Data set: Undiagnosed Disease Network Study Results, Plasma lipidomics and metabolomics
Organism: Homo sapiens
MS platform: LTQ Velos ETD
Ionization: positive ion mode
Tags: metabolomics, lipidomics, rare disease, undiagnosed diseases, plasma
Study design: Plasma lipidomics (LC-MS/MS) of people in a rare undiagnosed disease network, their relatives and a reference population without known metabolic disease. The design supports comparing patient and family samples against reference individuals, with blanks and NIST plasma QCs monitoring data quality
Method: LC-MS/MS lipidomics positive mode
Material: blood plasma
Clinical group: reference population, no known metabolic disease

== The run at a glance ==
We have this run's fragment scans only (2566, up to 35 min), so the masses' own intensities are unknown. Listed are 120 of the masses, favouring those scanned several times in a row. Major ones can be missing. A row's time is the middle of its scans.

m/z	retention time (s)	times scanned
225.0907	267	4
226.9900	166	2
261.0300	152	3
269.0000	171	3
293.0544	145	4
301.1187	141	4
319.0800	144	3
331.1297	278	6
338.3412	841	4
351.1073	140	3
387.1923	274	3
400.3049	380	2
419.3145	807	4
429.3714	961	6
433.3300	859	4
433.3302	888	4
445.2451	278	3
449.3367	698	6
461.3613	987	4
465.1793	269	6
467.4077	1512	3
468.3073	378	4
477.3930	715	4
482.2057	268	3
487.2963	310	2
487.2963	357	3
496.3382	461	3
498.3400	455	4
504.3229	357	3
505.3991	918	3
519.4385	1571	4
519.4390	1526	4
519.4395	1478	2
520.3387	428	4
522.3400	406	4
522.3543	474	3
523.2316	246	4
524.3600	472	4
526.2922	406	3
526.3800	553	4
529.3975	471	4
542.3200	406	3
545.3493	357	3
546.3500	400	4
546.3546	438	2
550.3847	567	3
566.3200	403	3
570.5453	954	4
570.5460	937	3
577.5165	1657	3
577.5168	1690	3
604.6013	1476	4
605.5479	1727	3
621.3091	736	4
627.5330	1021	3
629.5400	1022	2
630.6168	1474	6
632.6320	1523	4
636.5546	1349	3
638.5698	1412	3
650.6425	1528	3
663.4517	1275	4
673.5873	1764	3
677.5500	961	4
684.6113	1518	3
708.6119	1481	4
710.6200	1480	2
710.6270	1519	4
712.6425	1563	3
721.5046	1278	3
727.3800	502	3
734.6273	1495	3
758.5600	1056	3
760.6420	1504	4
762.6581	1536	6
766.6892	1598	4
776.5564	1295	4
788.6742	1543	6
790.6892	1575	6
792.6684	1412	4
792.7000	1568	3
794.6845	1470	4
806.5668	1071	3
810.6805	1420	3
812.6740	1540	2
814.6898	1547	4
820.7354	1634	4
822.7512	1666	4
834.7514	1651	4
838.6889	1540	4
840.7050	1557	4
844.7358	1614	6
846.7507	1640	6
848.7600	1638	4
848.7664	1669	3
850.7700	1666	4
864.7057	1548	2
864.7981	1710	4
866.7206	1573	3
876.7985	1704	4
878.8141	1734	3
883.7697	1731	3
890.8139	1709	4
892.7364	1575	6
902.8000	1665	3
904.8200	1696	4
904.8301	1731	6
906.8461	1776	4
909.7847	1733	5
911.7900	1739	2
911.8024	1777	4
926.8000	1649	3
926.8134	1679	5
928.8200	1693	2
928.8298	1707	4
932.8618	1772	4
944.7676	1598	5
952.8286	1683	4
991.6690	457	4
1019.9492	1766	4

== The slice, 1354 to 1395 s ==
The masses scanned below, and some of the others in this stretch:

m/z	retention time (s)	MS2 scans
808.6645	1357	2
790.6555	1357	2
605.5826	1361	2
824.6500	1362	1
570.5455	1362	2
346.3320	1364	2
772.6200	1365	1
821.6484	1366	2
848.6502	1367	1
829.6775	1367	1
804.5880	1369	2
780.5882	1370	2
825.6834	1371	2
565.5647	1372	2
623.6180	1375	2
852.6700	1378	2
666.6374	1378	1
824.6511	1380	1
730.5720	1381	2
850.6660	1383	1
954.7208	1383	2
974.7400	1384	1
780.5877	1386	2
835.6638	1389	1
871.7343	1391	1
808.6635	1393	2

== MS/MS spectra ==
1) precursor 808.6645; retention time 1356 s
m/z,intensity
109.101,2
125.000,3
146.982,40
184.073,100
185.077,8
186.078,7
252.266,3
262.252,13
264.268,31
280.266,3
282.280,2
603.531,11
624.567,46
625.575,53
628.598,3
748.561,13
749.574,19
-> Level 3: HexCer 42:3;O2 | C48H89NO8 | [M+H]+.
Peak assignments:
m/z 262.252 C18H32N+
m/z 264.268 C18H34N+
m/z 625.575 C39H77O5+ (C9H13NO3 lost)

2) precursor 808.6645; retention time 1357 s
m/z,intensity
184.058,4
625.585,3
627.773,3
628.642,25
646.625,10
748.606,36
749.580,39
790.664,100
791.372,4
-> Tentative composition C48H90NO8+.

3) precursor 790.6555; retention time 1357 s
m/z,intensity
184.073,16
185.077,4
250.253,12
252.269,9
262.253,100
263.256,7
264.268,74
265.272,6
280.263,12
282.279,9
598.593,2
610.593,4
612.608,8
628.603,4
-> Appears at about the same time as scan 1, and the two masses fit one molecule, C48H89NO8, as [M+H]+ there and [M+H-H2O]+ here. A weak lead: HexCer 42:3;O2, C48H89NO8, [M+H-H2O]+. Confidence 0.56.
Peak assignments:
m/z 250.253 C17H32N+
m/z 252.269 C17H34N+
m/z 262.253 C18H32N+
m/z 264.268 C18H34N+
m/z 280.263 C18H34NO+
m/z 282.279 C18H36NO+
m/z 610.593 C42H76NO+ (C6H12O6 lost)
m/z 612.608 C42H78NO+ (C6H10O6 lost)
m/z 628.603 C42H78NO2+ (C6H10O5 lost)

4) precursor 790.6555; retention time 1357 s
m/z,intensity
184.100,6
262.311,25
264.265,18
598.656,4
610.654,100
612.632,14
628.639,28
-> Appears at about the same time as scan 1, and the two masses fit one molecule, C48H89NO8, as [M+H]+ there and [M+H-H2O]+ here. That would make the ion C48H88NO7+.

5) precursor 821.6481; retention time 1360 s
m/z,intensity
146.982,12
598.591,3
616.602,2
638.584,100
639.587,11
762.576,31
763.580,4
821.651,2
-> C46H91N2NaO6P+; most likely C46H91N2O6P as [M+Na]+. No structure assigned. Confidence 0.99.
Peak assignments:
m/z 146.982 C2H5NaO4P+
m/z 762.576 C43H82NNaO6P+ (C3H9N lost)
m/z 821.651 C46H91N2NaO6P+ precursor

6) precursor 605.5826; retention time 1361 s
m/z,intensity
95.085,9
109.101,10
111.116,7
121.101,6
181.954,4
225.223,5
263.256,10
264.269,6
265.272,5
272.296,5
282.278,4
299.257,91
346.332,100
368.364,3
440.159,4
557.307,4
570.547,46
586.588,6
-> Neutral losses: H2O + NH3 to 570.547. Low-mass fragments fit 121.101 C9H13+, 111.116 C8H15+, 109.101 C8H13+, 95.085 C7H11+. No formula scored well. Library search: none.

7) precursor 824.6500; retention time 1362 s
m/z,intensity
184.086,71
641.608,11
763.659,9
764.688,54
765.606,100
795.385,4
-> Ion formula C48H91NO7P+; adduct and structure open. A better scan would help confirm this.

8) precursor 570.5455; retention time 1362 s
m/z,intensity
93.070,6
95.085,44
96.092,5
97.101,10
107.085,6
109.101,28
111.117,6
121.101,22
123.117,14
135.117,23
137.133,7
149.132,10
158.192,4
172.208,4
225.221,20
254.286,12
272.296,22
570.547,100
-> Tentative composition C35H72NO4+. A better scan would help confirm this. Confidence 0.75.
Peak assignments:
m/z 93.070 C7H9+
m/z 95.085 C7H11+
m/z 97.101 C7H13+
m/z 107.085 C8H11+
m/z 109.101 C8H13+
m/z 111.117 C8H15+
m/z 121.101 C9H13+
m/z 123.117 C9H15+
m/z 135.117 C10H15+
m/z 137.133 C10H17+
m/z 149.132 C11H17+
m/z 225.221 C15H29O+
m/z 570.547 C35H72NO4+ precursor

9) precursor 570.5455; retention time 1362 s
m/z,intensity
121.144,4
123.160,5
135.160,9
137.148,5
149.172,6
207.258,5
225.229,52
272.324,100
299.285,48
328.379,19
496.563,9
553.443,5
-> Tentative composition C35H72NO4+. A better scan would help confirm this.

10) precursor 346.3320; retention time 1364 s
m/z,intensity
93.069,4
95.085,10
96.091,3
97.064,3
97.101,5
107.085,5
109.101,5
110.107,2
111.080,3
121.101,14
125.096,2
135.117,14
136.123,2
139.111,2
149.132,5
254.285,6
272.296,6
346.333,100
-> Low-mass fragments fit 139.111 C9H15O+, 135.117 C10H15+, 125.096 C8H13O+, 121.101 C9H13+, 111.080 C7H11O+, 109.101 C8H13+, 107.085 C8H11+, 97.101 C7H13+, 97.064 C6H9O+, 95.085 C7H11+, 93.069 C7H9+. No formula scored well. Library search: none.

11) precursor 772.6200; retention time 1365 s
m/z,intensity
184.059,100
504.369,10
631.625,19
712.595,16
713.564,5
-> A weak lead: PC O-36:2, C44H86NO7P, [M+H]+. A better scan would help confirm this. Confidence 0.67.
Peak assignments:
m/z 184.059 C8H10NO4+

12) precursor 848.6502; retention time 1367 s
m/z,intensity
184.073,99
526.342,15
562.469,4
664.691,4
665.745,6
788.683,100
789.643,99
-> Lipid: PC O-42:6 (C50H90NO7P, [M+H]+).
Peak assignments:
m/z 184.073 C5H15NO4P+
m/z 526.342 C29H51O6P+•

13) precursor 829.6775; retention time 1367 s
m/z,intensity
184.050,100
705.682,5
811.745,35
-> Tentative composition C47H94N2O7P+. A better scan would help confirm this. Confidence 0.76.

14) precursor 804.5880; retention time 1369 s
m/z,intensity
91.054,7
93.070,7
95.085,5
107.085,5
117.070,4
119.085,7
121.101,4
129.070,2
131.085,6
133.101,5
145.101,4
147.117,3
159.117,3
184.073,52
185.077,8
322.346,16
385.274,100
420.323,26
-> Ion formula C47H83NO7P+; adduct and structure open. Confidence 1.00. Likely class: Glycerophospholipids.
Peak assignments:
m/z 91.054 C7H7+
m/z 93.070 C7H9+
m/z 95.085 C7H11+
m/z 107.085 C8H11+
m/z 119.085 C9H11+
m/z 131.085 C10H11+
m/z 133.101 C10H13+
m/z 145.101 C11H13+
m/z 184.073 C5H15NO4P+
m/z 322.346 C22H44N+
m/z 385.274 C25H37O3+
m/z 420.323 C22H47NO4P+

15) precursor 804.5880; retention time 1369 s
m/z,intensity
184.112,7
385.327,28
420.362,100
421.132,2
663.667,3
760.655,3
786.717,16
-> Ion formula C47H83NO7P+; adduct and structure open. A better scan would help confirm this. Confidence 0.98.
Peak assignments:
m/z 184.112 C13H14N+
m/z 420.362 C30H46N+

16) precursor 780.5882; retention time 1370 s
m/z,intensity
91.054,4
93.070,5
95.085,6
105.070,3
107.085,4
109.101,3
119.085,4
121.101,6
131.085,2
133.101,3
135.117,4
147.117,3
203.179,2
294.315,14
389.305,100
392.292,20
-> Ion formula C45H83NO7P+; adduct and structure open. Confidence 1.00.
Peak assignments:
m/z 93.070 C7H9+
m/z 95.085 C7H11+
m/z 107.085 C8H11+
m/z 119.085 C9H11+
m/z 121.101 C9H13+
m/z 294.315 C20H40N+
m/z 389.305 C25H41O3+
m/z 392.292 C20H43NO4P+

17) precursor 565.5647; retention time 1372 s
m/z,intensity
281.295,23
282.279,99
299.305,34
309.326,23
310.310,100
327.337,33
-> [M+H]+ of C36H72N2O2; probably N-[2-(hexadecanoylamino)ethyl]octadecanamide, CCCCCCCCCCCCCCCCCC(=O)NCCNC(=O)CCCCCCCCCCCCCCC or a near isomer. Confidence 0.73.
Peak assignments:
m/z 281.295 C18H37N2+
m/z 282.279 C18H36NO+
m/z 299.305 C18H39N2O+
m/z 309.326 C20H41N2+
m/z 310.310 C20H40NO+
m/z 327.337 C20H43N2O+

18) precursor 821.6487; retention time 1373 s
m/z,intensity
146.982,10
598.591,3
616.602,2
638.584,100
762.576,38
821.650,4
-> C46H91N2NaO6P+; most likely C46H91N2O6P as [M+Na]+. No structure assigned. Confidence 0.99.
Peak assignments:
m/z 146.982 C2H5NaO4P+
m/z 762.576 C43H82NNaO6P+ (C3H9N lost)
m/z 821.650 C46H91N2NaO6P+ precursor

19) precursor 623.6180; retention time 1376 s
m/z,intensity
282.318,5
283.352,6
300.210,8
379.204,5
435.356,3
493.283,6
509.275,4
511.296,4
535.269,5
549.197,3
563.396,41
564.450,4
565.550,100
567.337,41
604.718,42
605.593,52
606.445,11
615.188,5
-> Reads as inorganic or metal-containing ion. A better scan would help confirm this. Confidence 0.78.

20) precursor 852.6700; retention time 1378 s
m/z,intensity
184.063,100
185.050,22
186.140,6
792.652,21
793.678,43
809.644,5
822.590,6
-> Tentative composition C50H93NO7P+. The selected precursor is its M+2 isotope peak.

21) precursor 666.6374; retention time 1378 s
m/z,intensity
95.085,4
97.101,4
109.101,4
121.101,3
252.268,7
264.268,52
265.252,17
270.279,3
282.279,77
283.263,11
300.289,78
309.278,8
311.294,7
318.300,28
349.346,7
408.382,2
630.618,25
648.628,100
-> C42H84NO4+; most likely C42H83NO4 as [M+H]+. No structure assigned. Confidence 1.00. Likely class: Sphingolipids.
Peak assignments:
m/z 95.085 C7H11+
m/z 97.101 C7H13+
m/z 252.268 C17H34N+
m/z 264.268 C18H34N+
m/z 265.252 C18H33O+
m/z 282.279 C18H36NO+
m/z 283.263 C18H35O2+
m/z 300.289 C18H38NO2+
m/z 309.278 C20H37O2+
m/z 311.294 C20H39O2+
m/z 318.300 C18H40NO3+
m/z 349.346 C24H45O+
m/z 630.618 C42H80NO2+ (2 H2O lost)
m/z 648.628 C42H82NO3+ (H2O lost)

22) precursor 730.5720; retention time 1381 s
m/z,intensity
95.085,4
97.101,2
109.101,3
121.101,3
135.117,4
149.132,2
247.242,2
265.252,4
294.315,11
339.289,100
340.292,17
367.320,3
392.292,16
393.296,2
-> Ion formula C41H81NO7P+; adduct and structure open. Confidence 0.99.
Peak assignments:
m/z 294.315 C20H40N+
m/z 339.289 C21H39O3+
m/z 392.292 C20H43NO4P+

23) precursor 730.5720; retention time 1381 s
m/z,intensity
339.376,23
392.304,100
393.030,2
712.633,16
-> Tentative composition C41H81NO7P+. Confidence 0.50.

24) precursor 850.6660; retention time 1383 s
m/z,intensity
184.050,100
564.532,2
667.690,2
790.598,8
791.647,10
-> Tentative composition C50H93NO7P+. A better scan would help confirm this.

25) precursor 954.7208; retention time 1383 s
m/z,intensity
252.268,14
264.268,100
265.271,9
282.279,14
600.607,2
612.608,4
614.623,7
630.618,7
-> A weak lead: Hex2Cer 42:2;O2, C54H101NO13, [M+H-H2O]+. Confidence 0.60.
Peak assignments:
m/z 252.268 C17H34N+
m/z 264.268 C18H34N+
m/z 282.279 C18H36NO+
m/z 612.608 C42H78NO+
m/z 614.623 C42H80NO+
m/z 630.618 C42H80NO2+

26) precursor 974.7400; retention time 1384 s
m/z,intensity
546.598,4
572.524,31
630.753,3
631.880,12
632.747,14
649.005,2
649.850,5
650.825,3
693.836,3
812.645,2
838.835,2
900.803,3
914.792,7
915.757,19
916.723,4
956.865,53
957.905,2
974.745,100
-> Tentative composition C54H102NO13+. The selected precursor is its M+2 isotope peak.

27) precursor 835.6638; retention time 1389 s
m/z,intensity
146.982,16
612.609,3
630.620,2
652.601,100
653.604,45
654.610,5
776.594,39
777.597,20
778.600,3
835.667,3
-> [M+Na]+ of SM 42:2;O2, C47H93N2O6P. Confidence 1.00.
Peak assignments:
m/z 146.982 C2H5NaO4P+
m/z 776.594 C44H84NNaO6P+ (C3H9N lost)
m/z 835.667 C47H93N2NaO6P+ precursor

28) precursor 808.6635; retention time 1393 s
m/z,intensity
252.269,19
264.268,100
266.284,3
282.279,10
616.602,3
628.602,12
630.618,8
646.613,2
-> Fragments are those of a hexosylceramide. Mass fits HexCer 18:1;O2/24:2, C48H89NO8, as [M+H]+. Double-bond positions are not determined.
Peak assignments:
m/z 252.269 C17H34N+
m/z 264.268 C18H34N+
m/z 282.279 C18H36NO+
m/z 628.602 C42H78NO2+ (C6H12O6 lost)
m/z 630.618 C42H80NO2+ (C6H10O6 lost)

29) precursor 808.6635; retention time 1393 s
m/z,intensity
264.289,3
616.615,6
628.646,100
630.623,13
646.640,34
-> Tentative composition C48H90NO8+.

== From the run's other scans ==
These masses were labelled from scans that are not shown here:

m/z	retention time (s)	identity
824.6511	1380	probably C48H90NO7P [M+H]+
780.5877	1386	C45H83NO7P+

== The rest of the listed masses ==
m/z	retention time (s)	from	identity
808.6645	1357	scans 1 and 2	HexCer 42:3;O2, C48H89NO8 [M+H]+
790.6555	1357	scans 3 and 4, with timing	probably [M+H-H2O]+ of the molecule that gives 808.6645 (HexCer 42:3;O2)
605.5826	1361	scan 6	unlabelled
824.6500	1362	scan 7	probably C48H91NO7P+
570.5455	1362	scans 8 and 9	tentatively C35H72NO4+
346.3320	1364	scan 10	unlabelled
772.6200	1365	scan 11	tentatively PC O-36:2, C44H86NO7P [M+H]+
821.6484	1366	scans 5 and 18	probably C46H91N2O6P [M+Na]+
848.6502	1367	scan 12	PC O-42:6, C50H90NO7P [M+H]+
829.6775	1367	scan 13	tentatively C47H94N2O7P+
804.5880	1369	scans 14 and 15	C47H83NO7P+
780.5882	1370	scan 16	C45H83NO7P+
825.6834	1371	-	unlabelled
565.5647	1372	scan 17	likely N-[2-(hexadecanoylamino)ethyl]octadecanamide or an isomer, C36H72N2O2 [M+H]+, usually a lab contaminant
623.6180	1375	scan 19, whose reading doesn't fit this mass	unlabelled
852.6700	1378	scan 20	perhaps an isotope peak of C50H93NO7P+
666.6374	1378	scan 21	probably C42H83NO4 [M+H]+
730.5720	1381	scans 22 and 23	C41H81NO7P+
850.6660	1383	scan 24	tentatively C50H93NO7P+
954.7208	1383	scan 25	tentatively Hex2Cer 42:2;O2, C54H101NO13 [M+H-H2O]+
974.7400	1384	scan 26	perhaps an isotope peak of C54H102NO13+
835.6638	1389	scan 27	SM 42:2;O2, C47H93N2O6P [M+Na]+
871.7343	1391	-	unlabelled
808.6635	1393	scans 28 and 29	HexCer 18:1;O2/24:2, C48H89NO8 [M+H]+

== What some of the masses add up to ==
- At 1357 s, 2 masses probably come from one molecule, HexCer 42:3;O2 (C48H89NO8): 808.6645 [M+H]+ and 790.6555 [M+H-H2O]+.